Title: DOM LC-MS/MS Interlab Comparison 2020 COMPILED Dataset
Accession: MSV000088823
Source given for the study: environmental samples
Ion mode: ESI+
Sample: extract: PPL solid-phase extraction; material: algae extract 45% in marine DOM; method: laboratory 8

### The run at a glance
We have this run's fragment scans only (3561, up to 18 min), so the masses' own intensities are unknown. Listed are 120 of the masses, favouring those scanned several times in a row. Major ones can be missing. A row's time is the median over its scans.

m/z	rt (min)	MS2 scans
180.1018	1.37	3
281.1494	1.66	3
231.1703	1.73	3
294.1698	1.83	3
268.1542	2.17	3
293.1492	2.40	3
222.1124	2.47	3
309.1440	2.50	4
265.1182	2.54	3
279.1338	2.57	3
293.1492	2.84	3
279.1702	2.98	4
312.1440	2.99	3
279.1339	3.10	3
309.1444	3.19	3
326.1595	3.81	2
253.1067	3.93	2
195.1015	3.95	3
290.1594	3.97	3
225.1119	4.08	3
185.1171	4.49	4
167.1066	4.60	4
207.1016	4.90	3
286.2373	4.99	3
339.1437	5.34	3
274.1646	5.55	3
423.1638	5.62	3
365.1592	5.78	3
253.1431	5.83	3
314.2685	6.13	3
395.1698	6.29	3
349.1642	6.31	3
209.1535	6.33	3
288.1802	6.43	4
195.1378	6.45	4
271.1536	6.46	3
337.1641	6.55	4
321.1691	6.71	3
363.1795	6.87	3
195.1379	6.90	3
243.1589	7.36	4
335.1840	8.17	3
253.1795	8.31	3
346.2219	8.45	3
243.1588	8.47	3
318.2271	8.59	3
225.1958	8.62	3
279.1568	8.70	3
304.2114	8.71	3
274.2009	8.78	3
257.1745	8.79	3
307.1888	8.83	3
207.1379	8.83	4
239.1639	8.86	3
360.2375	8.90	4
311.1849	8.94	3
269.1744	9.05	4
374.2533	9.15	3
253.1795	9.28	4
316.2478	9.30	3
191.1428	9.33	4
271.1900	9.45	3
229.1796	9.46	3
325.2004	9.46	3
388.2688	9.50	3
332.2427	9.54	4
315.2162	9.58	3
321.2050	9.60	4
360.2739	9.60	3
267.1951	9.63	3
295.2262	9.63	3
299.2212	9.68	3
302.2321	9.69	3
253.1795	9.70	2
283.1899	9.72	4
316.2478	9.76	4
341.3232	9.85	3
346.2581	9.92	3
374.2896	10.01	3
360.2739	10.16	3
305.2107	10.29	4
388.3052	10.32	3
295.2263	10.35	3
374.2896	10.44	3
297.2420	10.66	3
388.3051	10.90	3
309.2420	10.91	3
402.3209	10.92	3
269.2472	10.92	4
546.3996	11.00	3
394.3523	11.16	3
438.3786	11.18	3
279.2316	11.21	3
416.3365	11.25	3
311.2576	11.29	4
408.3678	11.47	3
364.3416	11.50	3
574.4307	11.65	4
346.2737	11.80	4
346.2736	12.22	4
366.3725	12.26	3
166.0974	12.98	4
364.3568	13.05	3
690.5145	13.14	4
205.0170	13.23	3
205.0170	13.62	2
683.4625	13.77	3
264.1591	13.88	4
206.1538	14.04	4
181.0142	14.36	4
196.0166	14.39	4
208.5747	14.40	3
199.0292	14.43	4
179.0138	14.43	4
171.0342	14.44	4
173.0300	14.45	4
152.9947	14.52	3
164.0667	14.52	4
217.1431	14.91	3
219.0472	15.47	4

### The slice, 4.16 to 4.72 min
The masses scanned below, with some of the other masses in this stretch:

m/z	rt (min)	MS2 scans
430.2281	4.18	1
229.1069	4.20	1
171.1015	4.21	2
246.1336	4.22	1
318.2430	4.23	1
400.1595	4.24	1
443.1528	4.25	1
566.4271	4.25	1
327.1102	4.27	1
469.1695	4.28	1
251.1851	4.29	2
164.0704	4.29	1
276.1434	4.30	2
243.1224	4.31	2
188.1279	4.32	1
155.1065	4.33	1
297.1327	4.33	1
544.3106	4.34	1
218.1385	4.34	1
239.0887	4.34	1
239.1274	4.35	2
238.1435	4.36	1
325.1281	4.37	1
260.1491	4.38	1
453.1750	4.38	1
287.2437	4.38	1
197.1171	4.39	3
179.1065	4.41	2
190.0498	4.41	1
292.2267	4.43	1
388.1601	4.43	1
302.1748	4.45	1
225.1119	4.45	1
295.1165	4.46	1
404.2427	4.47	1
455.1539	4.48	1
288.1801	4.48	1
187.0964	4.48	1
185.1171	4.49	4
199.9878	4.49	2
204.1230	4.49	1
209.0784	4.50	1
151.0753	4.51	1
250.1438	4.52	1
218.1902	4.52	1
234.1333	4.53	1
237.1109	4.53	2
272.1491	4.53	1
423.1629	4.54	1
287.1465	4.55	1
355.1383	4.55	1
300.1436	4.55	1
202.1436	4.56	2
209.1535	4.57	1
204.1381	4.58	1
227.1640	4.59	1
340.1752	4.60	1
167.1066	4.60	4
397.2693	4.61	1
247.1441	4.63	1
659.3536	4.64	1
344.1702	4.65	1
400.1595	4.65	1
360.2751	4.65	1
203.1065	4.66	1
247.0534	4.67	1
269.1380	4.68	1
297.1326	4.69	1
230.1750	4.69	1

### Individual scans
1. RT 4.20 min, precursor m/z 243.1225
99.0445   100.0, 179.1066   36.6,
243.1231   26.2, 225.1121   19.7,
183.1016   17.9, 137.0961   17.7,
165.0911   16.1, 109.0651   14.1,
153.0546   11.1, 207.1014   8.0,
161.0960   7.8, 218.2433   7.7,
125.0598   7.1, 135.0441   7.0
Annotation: C12H19O5+; most likely C12H18O5 as [M+H]+. No structure assigned.
Peak assignments: 99.0445 C5H7O2+ | 109.0651 C7H9O+ | 125.0598 C7H9O2+ | 137.0961 C9H13O+ | 153.0546 C8H9O3+ (C4H10O2 lost) | 161.0960 C11H13O+ | 165.0911 C10H13O2+ (C2H6O3 lost) | 179.1066 C11H15O2+ (CH2O2 + H2O lost) | 183.1016 C10H15O3+ (C2H4O2 lost) | 207.1014 C12H15O3+ (2 H2O lost) | 225.1121 C12H17O4+ (H2O lost) | 243.1231 C12H19O5+ precursor

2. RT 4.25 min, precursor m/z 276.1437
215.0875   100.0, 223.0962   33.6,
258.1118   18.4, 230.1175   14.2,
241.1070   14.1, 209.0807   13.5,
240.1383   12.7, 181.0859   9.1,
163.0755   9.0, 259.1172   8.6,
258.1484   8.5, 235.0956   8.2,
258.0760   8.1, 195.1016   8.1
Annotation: The ion is C12H22NO6+. A better scan would help confirm this.

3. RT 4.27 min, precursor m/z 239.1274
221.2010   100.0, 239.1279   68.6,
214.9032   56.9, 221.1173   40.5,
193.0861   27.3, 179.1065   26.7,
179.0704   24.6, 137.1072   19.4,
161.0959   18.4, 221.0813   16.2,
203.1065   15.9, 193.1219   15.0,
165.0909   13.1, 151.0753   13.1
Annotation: C13H19O4+; most likely C13H18O4 as [M+H]+. No structure assigned. A better scan would help confirm this.
Peak assignments: 151.0753 C9H11O2+ (C4H8O2 lost) | 161.0959 C11H13O+ (C2H6O3 lost) | 165.0909 C10H13O2+ (C3H6O2 lost) | 179.0704 C10H11O3+ (C3H8O lost) | 179.1065 C11H15O2+ (C2H4O2 lost) | 193.0861 C11H13O3+ (C2H6O lost) | 193.1219 C12H17O2+ (CH2O2 lost) | 203.1065 C13H15O2+ (2 H2O lost) | 221.1173 C13H17O3+ (H2O lost) | 239.1279 C13H19O4+ precursor

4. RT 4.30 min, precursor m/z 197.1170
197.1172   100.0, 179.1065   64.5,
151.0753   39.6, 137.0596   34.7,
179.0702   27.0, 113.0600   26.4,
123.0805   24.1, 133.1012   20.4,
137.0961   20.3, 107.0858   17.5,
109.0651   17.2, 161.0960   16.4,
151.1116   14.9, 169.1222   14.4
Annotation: The ion is C11H17O3+.
Peak assignments: 107.0858 C8H11+ (C3H6O3 lost) | 109.0651 C7H9O+ (C4H8O2 lost) | 113.0600 C6H9O2+ (C5H8O lost) | 123.0805 C8H11O+ (C3H6O2 lost) | 133.1012 C10H13+ (CH2O2 + H2O lost) | 137.0596 C8H9O2+ (C3H8O lost) | 137.0961 C9H13O+ (C2H4O2 lost) | 151.0753 C9H11O2+ (C2H6O lost) | 151.1116 C10H15O+ (CH2O2 lost) | 161.0960 C11H13O+ (2 H2O lost) | 169.1222 C10H17O2+ (CO lost) | 179.1065 C11H15O2+ (H2O lost) | 197.1172 C11H17O3+ precursor

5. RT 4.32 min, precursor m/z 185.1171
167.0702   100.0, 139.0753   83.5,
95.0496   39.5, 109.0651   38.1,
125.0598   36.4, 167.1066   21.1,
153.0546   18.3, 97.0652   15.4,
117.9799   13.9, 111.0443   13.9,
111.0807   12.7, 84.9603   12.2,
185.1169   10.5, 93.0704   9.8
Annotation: C10H17O3+; most likely C10H16O3 as [M+H]+. No structure assigned.
Peak assignments: 93.0704 C7H9+ (C3H8O3 lost) | 95.0496 C6H7O+ (C4H10O2 lost) | 97.0652 C6H9O+ (C4H8O2 lost) | 109.0651 C7H9O+ (C3H8O2 lost) | 111.0443 C6H7O2+ (C4H10O lost) | 111.0807 C7H11O+ (C3H6O2 lost) | 125.0598 C7H9O2+ (C3H8O lost) | 139.0753 C8H11O2+ (C2H6O lost) | 167.1066 C10H15O2+ (H2O lost) | 185.1169 C10H17O3+ precursor

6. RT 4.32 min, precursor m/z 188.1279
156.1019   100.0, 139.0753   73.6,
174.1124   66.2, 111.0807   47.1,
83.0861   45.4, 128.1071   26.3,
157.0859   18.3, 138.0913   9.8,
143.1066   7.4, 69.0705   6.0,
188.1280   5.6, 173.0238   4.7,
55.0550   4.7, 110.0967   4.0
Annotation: C9H18NO3+; most likely C9H17NO3 as [M+H]+. No structure assigned. Class: Fatty Acyls.
Ranked candidates for C9H17NO3 [M+H]+: methyl 8-amino-8-oxooctanoate, COC(=O)CCCCCCC(N)=O: 0.23 | 9-amino-9-oxononanoic acid, NC(=O)CCCCCCCC(=O)O: 0.04 | none of these: 0.73
Peak assignments: 55.0550 C4H7+ | 69.0705 C5H9+ | 83.0861 C6H11+ | 111.0807 C7H11O+ (C2H7NO2 lost) | 128.1071 C7H14NO+ (C2H4O2 lost) | 138.0913 C8H12NO+ | 139.0753 C8H11O2+ | 143.1066 C8H15O2+ (CH3NO lost) | 156.1019 C8H14NO2+ (CH4O lost) | 157.0859 C8H13O3+ (CH5N lost) | 174.1124 C8H16NO3+ (CH2 lost) | 188.1280 C9H18NO3+ precursor

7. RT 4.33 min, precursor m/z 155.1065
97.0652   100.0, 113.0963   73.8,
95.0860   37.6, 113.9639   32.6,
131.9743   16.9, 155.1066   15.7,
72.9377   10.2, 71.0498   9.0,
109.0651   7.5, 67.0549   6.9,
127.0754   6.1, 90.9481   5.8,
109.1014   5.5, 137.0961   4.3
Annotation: The ion is C9H15O2+.
Peak assignments: 67.0549 C5H7+ (C4H8O2 lost) | 71.0498 C4H7O+ (C5H8O lost) | 95.0860 C7H11+ (C2H4O2 lost) | 97.0652 C6H9O+ (C3H6O lost) | 109.0651 C7H9O+ (C2H6O lost) | 109.1014 C8H13+ (CH2O2 lost) | 113.0963 C7H13O+ (C2H2O lost) | 127.0754 C7H11O2+ (C2H4 lost) | 137.0961 C9H13O+ (H2O lost) | 155.1066 C9H15O2+ precursor

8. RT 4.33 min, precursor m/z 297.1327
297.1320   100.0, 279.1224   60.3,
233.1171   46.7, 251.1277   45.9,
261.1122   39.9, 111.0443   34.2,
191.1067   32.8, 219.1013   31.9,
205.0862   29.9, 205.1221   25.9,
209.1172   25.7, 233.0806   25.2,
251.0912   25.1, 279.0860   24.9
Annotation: C15H21O6+; most likely C15H20O6 as [M+H]+. No structure assigned.
Peak assignments: 111.0443 C6H7O2+ | 191.1067 C12H15O2+ | 205.0862 C12H13O3+ (C3H8O3 lost) | 205.1221 C13H17O2+ (C2H4O4 lost) | 209.1172 C12H17O3+ (C3H4O3 lost) | 219.1013 C13H15O3+ (C2H6O3 lost) | 233.0806 C13H13O4+ | 233.1171 C14H17O3+ (CH2O2 + H2O lost) | 251.0912 C13H15O5+ (C2H6O lost) | 251.1277 C14H19O4+ (CH2O2 lost) | 261.1122 C15H17O4+ (2 H2O lost) | 279.1224 C15H19O5+ (H2O lost) | 297.1320 C15H21O6+ precursor

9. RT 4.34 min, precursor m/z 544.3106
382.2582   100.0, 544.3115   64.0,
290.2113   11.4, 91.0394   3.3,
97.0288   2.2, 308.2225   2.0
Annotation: Tentative composition C27H46NO10+.
Peak assignments: 290.2113 C18H28NO2+ | 382.2582 C21H36NO5+ | 544.3115 C27H46NO10+ precursor

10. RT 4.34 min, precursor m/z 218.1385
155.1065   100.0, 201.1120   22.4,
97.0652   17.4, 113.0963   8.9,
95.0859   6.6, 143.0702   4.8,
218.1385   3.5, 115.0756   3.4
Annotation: The ion is C10H20NO4+.
Peak assignments: 95.0859 C7H11+ | 97.0652 C6H9O+ | 113.0963 C7H13O+ | 143.0702 C7H11O3+ (C3H9NO lost) | 155.1065 C9H15O2+ (CH5NO2 lost) | 201.1120 C10H17O4+ (NH3 lost) | 218.1385 C10H20NO4+ precursor

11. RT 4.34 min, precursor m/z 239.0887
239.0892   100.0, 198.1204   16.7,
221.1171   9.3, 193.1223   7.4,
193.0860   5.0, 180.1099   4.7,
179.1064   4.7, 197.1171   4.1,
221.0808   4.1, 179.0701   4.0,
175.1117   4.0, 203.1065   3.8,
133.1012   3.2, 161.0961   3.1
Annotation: The ion is C10H16NaO5+. A better scan would help confirm this.

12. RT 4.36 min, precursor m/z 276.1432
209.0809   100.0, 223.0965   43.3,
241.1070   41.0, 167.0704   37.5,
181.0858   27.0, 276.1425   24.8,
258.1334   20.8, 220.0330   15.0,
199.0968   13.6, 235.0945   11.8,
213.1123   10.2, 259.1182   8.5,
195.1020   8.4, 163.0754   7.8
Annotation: The ion is C12H22NO6+.
Peak assignments: 163.0754 C10H11O2+ | 167.0704 C9H11O3+ | 181.0858 C10H13O3+ | 195.1020 C11H15O3+ | 199.0968 C10H15O4+ (C2H7NO2 lost) | 209.0809 C11H13O4+ | 213.1123 C11H17O4+ (CH5NO2 lost) | 223.0965 C12H15O4+ (2 H2O + NH3 lost) | 241.1070 C12H17O5+ (H2O + NH3 lost) | 258.1334 C12H20NO5+ (H2O lost) | 259.1182 C12H19O6+ (NH3 lost) | 276.1425 C12H22NO6+ precursor

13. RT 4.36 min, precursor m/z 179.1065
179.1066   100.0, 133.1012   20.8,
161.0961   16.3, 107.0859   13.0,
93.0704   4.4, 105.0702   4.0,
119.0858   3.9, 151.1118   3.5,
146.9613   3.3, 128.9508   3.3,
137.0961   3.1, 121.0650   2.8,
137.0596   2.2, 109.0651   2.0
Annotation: The ion is C11H15O2+.
Peak assignments: 93.0704 C7H9+ (C4H6O2 lost) | 105.0702 C8H9+ (C3H6O2 lost) | 107.0859 C8H11+ (C3H4O2 lost) | 109.0651 C7H9O+ (C4H6O lost) | 119.0858 C9H11+ (C2H4O2 lost) | 121.0650 C8H9O+ (C3H6O lost) | 133.1012 C10H13+ (CH2O2 lost) | 137.0596 C8H9O2+ (C3H6 lost) | 137.0961 C9H13O+ (C2H2O lost) | 151.1118 C10H15O+ (CO lost) | 161.0961 C11H13O+ (H2O lost) | 179.1066 C11H15O2+ precursor

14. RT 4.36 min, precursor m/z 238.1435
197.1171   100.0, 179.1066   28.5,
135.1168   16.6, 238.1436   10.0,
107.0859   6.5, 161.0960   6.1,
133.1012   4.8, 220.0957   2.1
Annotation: The ion is C13H20NO3+.
Peak assignments: 107.0859 C8H11+ | 133.1012 C10H13+ | 135.1168 C10H15+ | 161.0960 C11H13O+ (C2H7NO2 lost) | 179.1066 C11H15O2+ (C2H5NO lost) | 197.1171 C11H17O3+ (C2H3N lost) | 238.1436 C13H20NO3+ precursor

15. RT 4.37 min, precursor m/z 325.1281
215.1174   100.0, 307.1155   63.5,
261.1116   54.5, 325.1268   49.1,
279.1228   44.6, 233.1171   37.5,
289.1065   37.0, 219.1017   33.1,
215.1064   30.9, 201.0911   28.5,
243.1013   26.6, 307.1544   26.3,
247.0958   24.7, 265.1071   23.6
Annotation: C16H21O7+; most likely C16H20O7 as [M+H]+. No structure assigned.
Peak assignments: 201.0911 C13H13O2+ | 215.1064 C14H15O2+ | 219.1017 C13H15O3+ | 233.1171 C14H17O3+ (C2H4O4 lost) | 243.1013 C15H15O3+ | 261.1116 C15H17O4+ (CH2O2 + H2O lost) | 265.1071 C14H17O5+ (C2H4O2 lost) | 279.1228 C15H19O5+ (CH2O2 lost) | 289.1065 C16H17O5+ (2 H2O lost) | 325.1268 C16H21O7+ precursor

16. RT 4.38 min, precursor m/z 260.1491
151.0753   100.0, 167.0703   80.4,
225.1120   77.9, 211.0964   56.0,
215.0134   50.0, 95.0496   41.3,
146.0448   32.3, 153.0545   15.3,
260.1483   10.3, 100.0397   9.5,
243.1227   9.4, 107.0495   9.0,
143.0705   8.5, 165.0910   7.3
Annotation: Elutes with scan 1, and the two masses fit one molecule, C12H18O5, as [M+H]+ there and [M+NH4]+ here. That would make the ion C12H22NO5+.
Peak assignments: 95.0496 C6H7O+ | 107.0495 C7H7O+ | 143.0705 C7H11O3+ | 151.0753 C9H11O2+ | 165.0910 C10H13O2+ | 167.0703 C9H11O3+ | 211.0964 C11H15O4+ | 225.1120 C12H17O4+ (H2O + NH3 lost) | 243.1227 C12H19O5+ (NH3 lost) | 260.1483 C12H22NO5+ precursor

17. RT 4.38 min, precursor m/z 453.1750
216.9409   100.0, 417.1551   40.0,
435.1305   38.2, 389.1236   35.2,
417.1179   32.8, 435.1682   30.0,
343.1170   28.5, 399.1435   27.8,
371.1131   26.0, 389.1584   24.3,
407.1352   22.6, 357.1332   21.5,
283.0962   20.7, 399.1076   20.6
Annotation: C22H29O10+; most likely C22H28O10 as [M+H]+. No structure assigned.

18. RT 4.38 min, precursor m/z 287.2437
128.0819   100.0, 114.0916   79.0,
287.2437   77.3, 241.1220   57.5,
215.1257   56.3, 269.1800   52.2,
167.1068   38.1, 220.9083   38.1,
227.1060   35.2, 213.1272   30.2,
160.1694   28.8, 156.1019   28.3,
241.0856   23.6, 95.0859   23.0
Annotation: Fragments with one fitting formula: 160.1694 C9H22NO+, 156.1019 C8H14NO2+, 128.0819 C5H10N3O+, 114.0916 C6H12NO+. No confident formula. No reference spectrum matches.

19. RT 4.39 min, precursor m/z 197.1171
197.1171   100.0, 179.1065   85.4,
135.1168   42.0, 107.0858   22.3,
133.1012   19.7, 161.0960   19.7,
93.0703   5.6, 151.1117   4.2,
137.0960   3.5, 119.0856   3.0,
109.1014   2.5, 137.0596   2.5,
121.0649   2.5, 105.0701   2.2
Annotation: Neutral formula C11H16O3 ([M+H]+); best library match Loliolide, SMILES CC1(C)CC(O)CC2(C)OC(=O)C=C12. Belongs to Benzofurans.
Peak assignments: 93.0703 C7H9+ | 105.0701 C8H9+ (C3H8O3 lost) | 107.0858 C8H11+ (C3H6O3 lost) | 109.1014 C8H13+ (C3H4O3 lost) | 119.0856 C9H11+ (C2H6O3 lost) | 121.0649 C8H9O+ (C3H8O2 lost) | 133.1012 C10H13+ (CH2O2 + H2O lost) | 135.1168 C10H15+ (CH2O3 lost) | 137.0596 C8H9O2+ (C3H8O lost) | 137.0960 C9H13O+ (C2H4O2 lost) | 151.1117 C10H15O+ (CH2O2 lost) | 161.0960 C11H13O+ (2 H2O lost) | 179.1065 C11H15O2+ (H2O lost) | 197.1171 C11H17O3+ precursor

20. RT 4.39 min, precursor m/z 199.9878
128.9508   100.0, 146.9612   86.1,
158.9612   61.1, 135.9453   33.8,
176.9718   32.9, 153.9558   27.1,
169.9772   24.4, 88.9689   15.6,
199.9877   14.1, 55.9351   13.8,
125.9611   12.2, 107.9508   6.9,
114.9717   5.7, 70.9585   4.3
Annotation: Reads as inorganic or metal-containing ion.

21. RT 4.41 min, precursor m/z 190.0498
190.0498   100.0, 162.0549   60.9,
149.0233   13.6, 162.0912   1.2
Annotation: C10H8NO3+; most likely C10H7NO3 as [M+H]+. No structure assigned.
Ranked candidates for C10H7NO3 [M+H]+: Kynurenic acid, O=C(O)c1cc(=O)c2ccccc2[nH]1: 0.43 | (8-hydroxyquinolin-2-yl) formate, O=COc1ccc2cccc(O)c2n1: 0.03 | none of these: 0.54
Peak assignments: 149.0233 C8H5O3+ (C2H3N lost) | 162.0549 C9H8NO2+ (CO lost) | 190.0498 C10H8NO3+ precursor

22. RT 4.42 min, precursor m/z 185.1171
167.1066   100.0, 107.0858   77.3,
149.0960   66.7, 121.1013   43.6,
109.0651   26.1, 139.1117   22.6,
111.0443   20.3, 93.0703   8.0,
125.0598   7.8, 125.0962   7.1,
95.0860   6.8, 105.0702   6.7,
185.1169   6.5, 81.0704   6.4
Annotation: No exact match. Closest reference: Loliolide, CC1(C)CC(O)CC2(C)OC(=O)C=C12 ([M+H]+ 197.1172), shifted by -12.0000 (-C). Ion C10H17O3+, neutral C10H16O3. The scaffold is a hypothesis.
Peak assignments: 81.0704 C6H9+ | 93.0703 C7H9+ (C3H8O3 lost) | 95.0860 C7H11+ (C3H6O3 lost) | 105.0702 C8H9+ | 107.0858 C8H11+ (C2H6O3 lost) | 109.0651 C7H9O+ (C3H8O2 lost) | 111.0443 C6H7O2+ (C4H10O lost) | 121.1013 C9H13+ (CH2O2 + H2O lost) | 125.0598 C7H9O2+ (C3H8O lost) | 125.0962 C8H13O+ (C2H4O2 lost) | 139.1117 C9H15O+ (CH2O2 lost) | 149.0960 C10H13O+ (2 H2O lost) | 167.1066 C10H15O2+ (H2O lost) | 185.1169 C10H17O3+ precursor

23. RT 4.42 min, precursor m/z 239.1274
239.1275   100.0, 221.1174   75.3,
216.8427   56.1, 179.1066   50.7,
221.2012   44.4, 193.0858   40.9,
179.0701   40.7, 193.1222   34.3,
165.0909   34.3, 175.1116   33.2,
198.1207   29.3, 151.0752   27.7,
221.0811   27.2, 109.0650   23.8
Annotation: C13H19O4+; most likely C13H18O4 as [M+H]+. No structure assigned.
Peak assignments: 109.0650 C7H9O+ | 151.0752 C9H11O2+ (C4H8O2 lost) | 165.0909 C10H13O2+ (C3H6O2 lost) | 175.1116 C12H15O+ (CH2O2 + H2O lost) | 179.0701 C10H11O3+ (C3H8O lost) | 179.1066 C11H15O2+ (C2H4O2 lost) | 193.0858 C11H13O3+ (C2H6O lost) | 193.1222 C12H17O2+ (CH2O2 lost) | 221.1174 C13H17O3+ (H2O lost) | 239.1275 C13H19O4+ precursor

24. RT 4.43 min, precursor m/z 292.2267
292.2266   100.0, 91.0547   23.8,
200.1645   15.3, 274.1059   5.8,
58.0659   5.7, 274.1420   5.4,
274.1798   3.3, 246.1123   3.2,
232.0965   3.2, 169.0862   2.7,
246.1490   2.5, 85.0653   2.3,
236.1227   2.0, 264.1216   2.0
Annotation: C18H30NO2+; most likely C18H30NO2 as [M]+. No structure assigned.
Ranked candidates: C[N+](C)(CCCCCCCCC(=O)O)Cc1ccccc1 as [M]+ (in silico): 0.16 | 11-(benzylamino)undecanoic acid, O=C(O)CCCCCCCCCCNCc1ccccc1 as [M+H]+: 0.05 | none of these: 0.79
Peak assignments: 58.0659 C3H8N+ | 85.0653 C5H9O+ | 91.0547 C7H7+ | 200.1645 C11H22NO2+ (C7H8 lost) | 292.2266 C18H30NO2+ precursor

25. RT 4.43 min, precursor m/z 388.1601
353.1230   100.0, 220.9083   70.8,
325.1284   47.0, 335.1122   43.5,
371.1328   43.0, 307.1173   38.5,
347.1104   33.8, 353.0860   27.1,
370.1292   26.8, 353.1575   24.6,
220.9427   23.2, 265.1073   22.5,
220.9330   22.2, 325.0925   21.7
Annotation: C17H26NO9+; most likely C17H22O9 as [M+NH4]+. No structure assigned.
Peak assignments: 265.1073 C14H17O5+ | 307.1173 C16H19O6+ | 325.0925 C15H17O8+ | 325.1284 C16H21O7+ (CH5NO2 lost) | 335.1122 C17H19O7+ (2 H2O + NH3 lost) | 353.1230 C17H21O8+ (H2O + NH3 lost)

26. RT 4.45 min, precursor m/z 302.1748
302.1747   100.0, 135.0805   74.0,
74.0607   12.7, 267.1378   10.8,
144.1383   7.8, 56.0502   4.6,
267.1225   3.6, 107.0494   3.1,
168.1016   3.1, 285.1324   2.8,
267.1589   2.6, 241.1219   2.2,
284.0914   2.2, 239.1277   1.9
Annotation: Tentatively 4-[2-[4-(3-amino-2-hydroxypropoxy)phenyl]propan-2-yl]phenol, CC(C)(c1ccc(O)cc1)c1ccc(OCC(O)CN)cc1 or a related isomer (C18H23NO3, [M+H]+). Class: Benzene and substituted derivatives.
Ranked candidates for C18H23NO3 [M+H]+: 4-[2-[4-(3-amino-2-hydroxypropoxy)phenyl]propan-2-yl]phenol, CC(C)(c1ccc(O)cc1)c1ccc(OCC(O)CN)cc1: 0.42 | none of these: 0.58
Peak assignments: 56.0502 C3H6N+ | 74.0607 C3H8NO+ | 107.0494 C7H7O+ | 135.0805 C9H11O+ | 144.1383 C8H18NO+ | 168.1016 C9H14NO2+ | 267.1378 C18H19O2+ (H2O + NH3 lost) | 302.1747 C18H24NO3+ precursor

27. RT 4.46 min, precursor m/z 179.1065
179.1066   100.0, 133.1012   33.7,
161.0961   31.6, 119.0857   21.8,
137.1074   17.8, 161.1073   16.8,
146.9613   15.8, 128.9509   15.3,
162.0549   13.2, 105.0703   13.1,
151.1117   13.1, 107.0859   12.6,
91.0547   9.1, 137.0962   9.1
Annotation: The ion is C11H15O2+.
Peak assignments: 91.0547 C7H7+ (C4H8O2 lost) | 105.0703 C8H9+ (C3H6O2 lost) | 107.0859 C8H11+ (C3H4O2 lost) | 119.0857 C9H11+ (C2H4O2 lost) | 133.1012 C10H13+ (CH2O2 lost) | 137.0962 C9H13O+ (C2H2O lost) | 151.1117 C10H15O+ (CO lost) | 161.0961 C11H13O+ (H2O lost) | 179.1066 C11H15O2+ precursor

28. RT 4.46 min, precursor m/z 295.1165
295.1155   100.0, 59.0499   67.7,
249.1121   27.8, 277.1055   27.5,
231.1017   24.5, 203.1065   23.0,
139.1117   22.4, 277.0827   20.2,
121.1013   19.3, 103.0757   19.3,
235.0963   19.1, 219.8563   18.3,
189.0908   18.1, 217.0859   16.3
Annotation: Neutral losses: H2O to 277.1055, CH2O2 to 249.1121, C2H4O2 to 235.0963, CH2O2 + H2O to 231.1017. Fragments with one fitting formula: 139.1117 C9H15O+, 121.1013 C9H13+, 103.0757 C5H11O2+. No confident formula. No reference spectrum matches.

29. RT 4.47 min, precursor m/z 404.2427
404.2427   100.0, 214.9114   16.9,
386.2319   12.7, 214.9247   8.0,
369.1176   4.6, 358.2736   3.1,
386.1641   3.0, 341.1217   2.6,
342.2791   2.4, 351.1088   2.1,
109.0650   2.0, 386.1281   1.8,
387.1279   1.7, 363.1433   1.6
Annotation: Fragments with one fitting formula: 109.0650 C7H9O+. No confident formula. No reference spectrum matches.

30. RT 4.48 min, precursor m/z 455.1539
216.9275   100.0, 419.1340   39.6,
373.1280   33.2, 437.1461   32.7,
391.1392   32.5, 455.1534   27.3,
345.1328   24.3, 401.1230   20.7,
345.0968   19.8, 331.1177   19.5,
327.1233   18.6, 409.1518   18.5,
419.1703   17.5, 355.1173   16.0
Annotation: C21H27O11+; most likely C21H26O11 as [M+H]+. No structure assigned.
Peak assignments: 327.1233 C19H19O5+ | 331.1177 C18H19O6+ | 345.0968 C18H17O7+ | 345.1328 C19H21O6+ | 355.1173 C20H19O6+ | 373.1280 C20H21O7+ | 391.1392 C20H23O8+ (CH2O2 + H2O lost) | 401.1230 C21H21O8+ (3 H2O lost) | 419.1340 C21H23O9+ (2 H2O lost) | 437.1461 C21H25O10+ (H2O lost) | 455.1534 C21H27O11+ precursor

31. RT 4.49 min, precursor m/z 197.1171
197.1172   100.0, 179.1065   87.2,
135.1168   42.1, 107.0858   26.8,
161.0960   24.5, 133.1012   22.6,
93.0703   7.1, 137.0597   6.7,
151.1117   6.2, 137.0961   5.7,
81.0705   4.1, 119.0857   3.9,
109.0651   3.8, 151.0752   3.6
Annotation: [M+H]+, C11H16O3, CC1(C)CC(O)CC2(C)OC(=O)C=C12, Loliolide [level 2]. Compound class: Organoheterocyclic compounds / Benzofurans.
Peak assignments: 81.0705 C6H9+ | 93.0703 C7H9+ | 107.0858 C8H11+ (C3H6O3 lost) | 109.0651 C7H9O+ (C4H8O2 lost) | 119.0857 C9H11+ (C2H6O3 lost) | 133.1012 C10H13+ (CH2O2 + H2O lost) | 135.1168 C10H15+ (CH2O3 lost) | 137.0597 C8H9O2+ (C3H8O lost) | 137.0961 C9H13O+ (C2H4O2 lost) | 151.0752 C9H11O2+ (C2H6O lost) | 151.1117 C10H15O+ (CH2O2 lost) | 161.0960 C11H13O+ (2 H2O lost) | 179.1065 C11H15O2+ (H2O lost) | 197.1172 C11H17O3+ precursor

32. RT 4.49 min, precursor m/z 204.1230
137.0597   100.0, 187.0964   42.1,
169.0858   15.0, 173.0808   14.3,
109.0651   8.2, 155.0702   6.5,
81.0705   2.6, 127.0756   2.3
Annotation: The ion is C9H18NO4+.
Peak assignments: 109.0651 C7H9O+ | 137.0597 C8H9O2+ | 155.0702 C8H11O3+ | 169.0858 C9H13O3+ (H2O + NH3 lost) | 173.0808 C8H13O4+ (CH5N lost) | 187.0964 C9H15O4+ (NH3 lost)

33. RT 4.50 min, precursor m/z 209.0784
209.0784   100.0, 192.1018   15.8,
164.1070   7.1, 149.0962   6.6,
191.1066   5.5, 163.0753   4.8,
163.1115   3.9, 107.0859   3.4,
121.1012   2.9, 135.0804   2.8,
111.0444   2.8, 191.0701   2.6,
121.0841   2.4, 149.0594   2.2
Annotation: The ion is C9H14NaO4+. Another ion of the same compound would help confirm this.

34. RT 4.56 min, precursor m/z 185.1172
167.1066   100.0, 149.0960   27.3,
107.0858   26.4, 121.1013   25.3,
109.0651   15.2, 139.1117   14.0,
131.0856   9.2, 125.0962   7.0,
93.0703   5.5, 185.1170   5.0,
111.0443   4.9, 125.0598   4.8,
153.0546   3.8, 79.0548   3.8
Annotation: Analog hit: Loliolide | CC1(C)CC(O)CC2(C)OC(=O)C=C12 | [M+H]+ | delta -12.0000 | -C. Likely C10H16O3, observed as [M+H]+. The formula is firmer than the structure.
Peak assignments: 79.0548 C6H7+ | 93.0703 C7H9+ (C3H8O3 lost) | 107.0858 C8H11+ (C2H6O3 lost) | 109.0651 C7H9O+ (C3H8O2 lost) | 111.0443 C6H7O2+ (C4H10O lost) | 121.1013 C9H13+ (CH2O2 + H2O lost) | 125.0598 C7H9O2+ (C3H8O lost) | 125.0962 C8H13O+ (C2H4O2 lost) | 131.0856 C10H11+ (3 H2O lost) | 139.1117 C9H15O+ (CH2O2 lost) | 149.0960 C10H13O+ (2 H2O lost) | 167.1066 C10H15O2+ (H2O lost) | 185.1170 C10H17O3+ precursor

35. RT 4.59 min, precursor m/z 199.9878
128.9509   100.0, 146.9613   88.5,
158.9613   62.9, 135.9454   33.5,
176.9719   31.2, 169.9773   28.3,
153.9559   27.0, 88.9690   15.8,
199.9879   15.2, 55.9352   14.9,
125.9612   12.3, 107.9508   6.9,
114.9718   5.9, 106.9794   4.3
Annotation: Reads as inorganic or metal-containing ion.

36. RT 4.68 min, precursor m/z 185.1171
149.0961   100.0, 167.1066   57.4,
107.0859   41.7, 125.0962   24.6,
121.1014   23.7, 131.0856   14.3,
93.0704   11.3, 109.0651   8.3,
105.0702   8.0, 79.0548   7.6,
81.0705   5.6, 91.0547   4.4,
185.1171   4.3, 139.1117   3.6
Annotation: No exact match. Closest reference: Loliolide, CC1(C)CC(O)CC2(C)OC(=O)C=C12 ([M+H]+ 197.1172), shifted by -12.0000 (-C). Likely C10H16O3, observed as [M+H]+. Treat the relationship as a lead only.
Peak assignments: 79.0548 C6H7+ | 81.0705 C6H9+ | 91.0547 C7H7+ | 93.0704 C7H9+ (C3H8O3 lost) | 105.0702 C8H9+ | 107.0859 C8H11+ (C2H6O3 lost) | 109.0651 C7H9O+ (C3H8O2 lost) | 121.1014 C9H13+ (CH2O2 + H2O lost) | 125.0962 C8H13O+ (C2H4O2 lost) | 131.0856 C10H11+ (3 H2O lost) | 139.1117 C9H15O+ (CH2O2 lost) | 149.0961 C10H13O+ (2 H2O lost) | 167.1066 C10H15O2+ (H2O lost) | 185.1171 C10H17O3+ precursor

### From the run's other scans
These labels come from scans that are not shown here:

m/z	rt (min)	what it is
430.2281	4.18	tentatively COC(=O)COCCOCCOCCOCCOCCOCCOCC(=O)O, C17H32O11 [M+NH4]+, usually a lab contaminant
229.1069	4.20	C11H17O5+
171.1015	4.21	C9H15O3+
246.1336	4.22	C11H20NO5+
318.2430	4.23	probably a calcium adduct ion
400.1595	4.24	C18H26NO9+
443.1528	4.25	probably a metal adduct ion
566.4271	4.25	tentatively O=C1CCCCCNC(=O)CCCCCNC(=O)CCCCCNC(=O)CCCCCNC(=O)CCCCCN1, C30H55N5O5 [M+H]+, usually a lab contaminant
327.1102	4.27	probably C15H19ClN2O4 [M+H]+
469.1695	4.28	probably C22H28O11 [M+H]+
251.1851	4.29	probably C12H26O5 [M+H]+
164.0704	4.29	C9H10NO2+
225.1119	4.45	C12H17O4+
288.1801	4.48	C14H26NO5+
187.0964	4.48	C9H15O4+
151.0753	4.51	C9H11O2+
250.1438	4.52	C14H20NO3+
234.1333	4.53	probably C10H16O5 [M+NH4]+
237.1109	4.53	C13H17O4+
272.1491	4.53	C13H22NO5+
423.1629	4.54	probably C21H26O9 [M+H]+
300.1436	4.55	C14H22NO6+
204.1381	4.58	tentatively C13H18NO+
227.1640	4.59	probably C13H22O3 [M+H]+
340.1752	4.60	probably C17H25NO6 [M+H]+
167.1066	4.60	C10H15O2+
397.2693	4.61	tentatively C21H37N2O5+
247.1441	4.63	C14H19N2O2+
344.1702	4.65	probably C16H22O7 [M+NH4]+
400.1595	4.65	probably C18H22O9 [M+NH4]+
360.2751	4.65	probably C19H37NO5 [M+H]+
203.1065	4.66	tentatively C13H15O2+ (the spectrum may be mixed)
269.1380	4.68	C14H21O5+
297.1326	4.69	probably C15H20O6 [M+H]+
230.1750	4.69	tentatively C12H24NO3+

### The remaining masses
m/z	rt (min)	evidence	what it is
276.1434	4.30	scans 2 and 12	probably C12H22NO6+
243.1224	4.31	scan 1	probably C12H18O5 [M+H]+
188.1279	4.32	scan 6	probably C9H17NO3 [M+H]+
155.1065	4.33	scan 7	C9H15O2+
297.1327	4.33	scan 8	probably C15H20O6 [M+H]+
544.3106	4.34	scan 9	tentatively C27H46NO10+
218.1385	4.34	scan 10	C10H20NO4+
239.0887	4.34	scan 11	probably C10H16NaO5+
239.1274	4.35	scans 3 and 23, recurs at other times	probably C13H18O4 [M+H]+ (perhaps background, or a peak's tail)
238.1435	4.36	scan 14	C13H20NO3+
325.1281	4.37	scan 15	probably C16H20O7 [M+H]+
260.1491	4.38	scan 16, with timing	probably [M+NH4]+ of the molecule that gives 243.1224 (C12H18O5)
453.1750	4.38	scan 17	probably C22H28O10 [M+H]+
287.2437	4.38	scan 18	unlabelled
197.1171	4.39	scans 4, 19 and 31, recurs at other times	putatively Loliolide, C11H16O3 [M+H]+ (perhaps background, or a peak's tail)
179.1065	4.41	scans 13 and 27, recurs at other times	C11H15O2+ (perhaps background, or a peak's tail)
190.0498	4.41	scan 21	probably C10H7NO3 [M+H]+
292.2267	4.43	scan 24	probably C18H30NO2 [M]+
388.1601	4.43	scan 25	probably C17H22O9 [M+NH4]+
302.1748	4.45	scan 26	tentatively 4-[2-[4-(3-amino-2-hydroxypropoxy)phenyl]propan-2-yl]phenol or an isomer, C18H23NO3 [M+H]+, usually a lab contaminant
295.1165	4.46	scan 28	unlabelled
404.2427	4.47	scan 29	unlabelled
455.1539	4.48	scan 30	probably C21H26O11 [M+H]+
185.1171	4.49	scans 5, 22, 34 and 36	probably C10H16O3 [M+H]+
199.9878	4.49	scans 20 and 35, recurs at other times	probably an inorganic or metal-containing ion (perhaps background, or a peak's tail)
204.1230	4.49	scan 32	C9H18NO4+
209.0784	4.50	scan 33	probably C9H14NaO4+
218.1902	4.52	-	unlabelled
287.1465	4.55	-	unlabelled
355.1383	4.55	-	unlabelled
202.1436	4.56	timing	probably [M+NH4]+ of the molecule that gives 185.1171 (C10H16O3)
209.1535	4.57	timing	probably [M+H-H2O]+ of the molecule that gives 227.1640 (C13H22O3)
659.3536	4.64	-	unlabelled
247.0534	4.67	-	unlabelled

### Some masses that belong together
- At 4.31 min, 2 masses probably come from one molecule, C12H18O5: 243.1224 [M+H]+ and 260.1491 [M+NH4]+.
- At 4.49 min, 2 masses probably come from one molecule, C10H16O3: 185.1171 [M+H]+ and 202.1436 [M+NH4]+.
- At 4.59 min, 2 masses probably come from one molecule, C13H22O3: 227.1640 [M+H]+ and 209.1535 [M+H-H2O]+.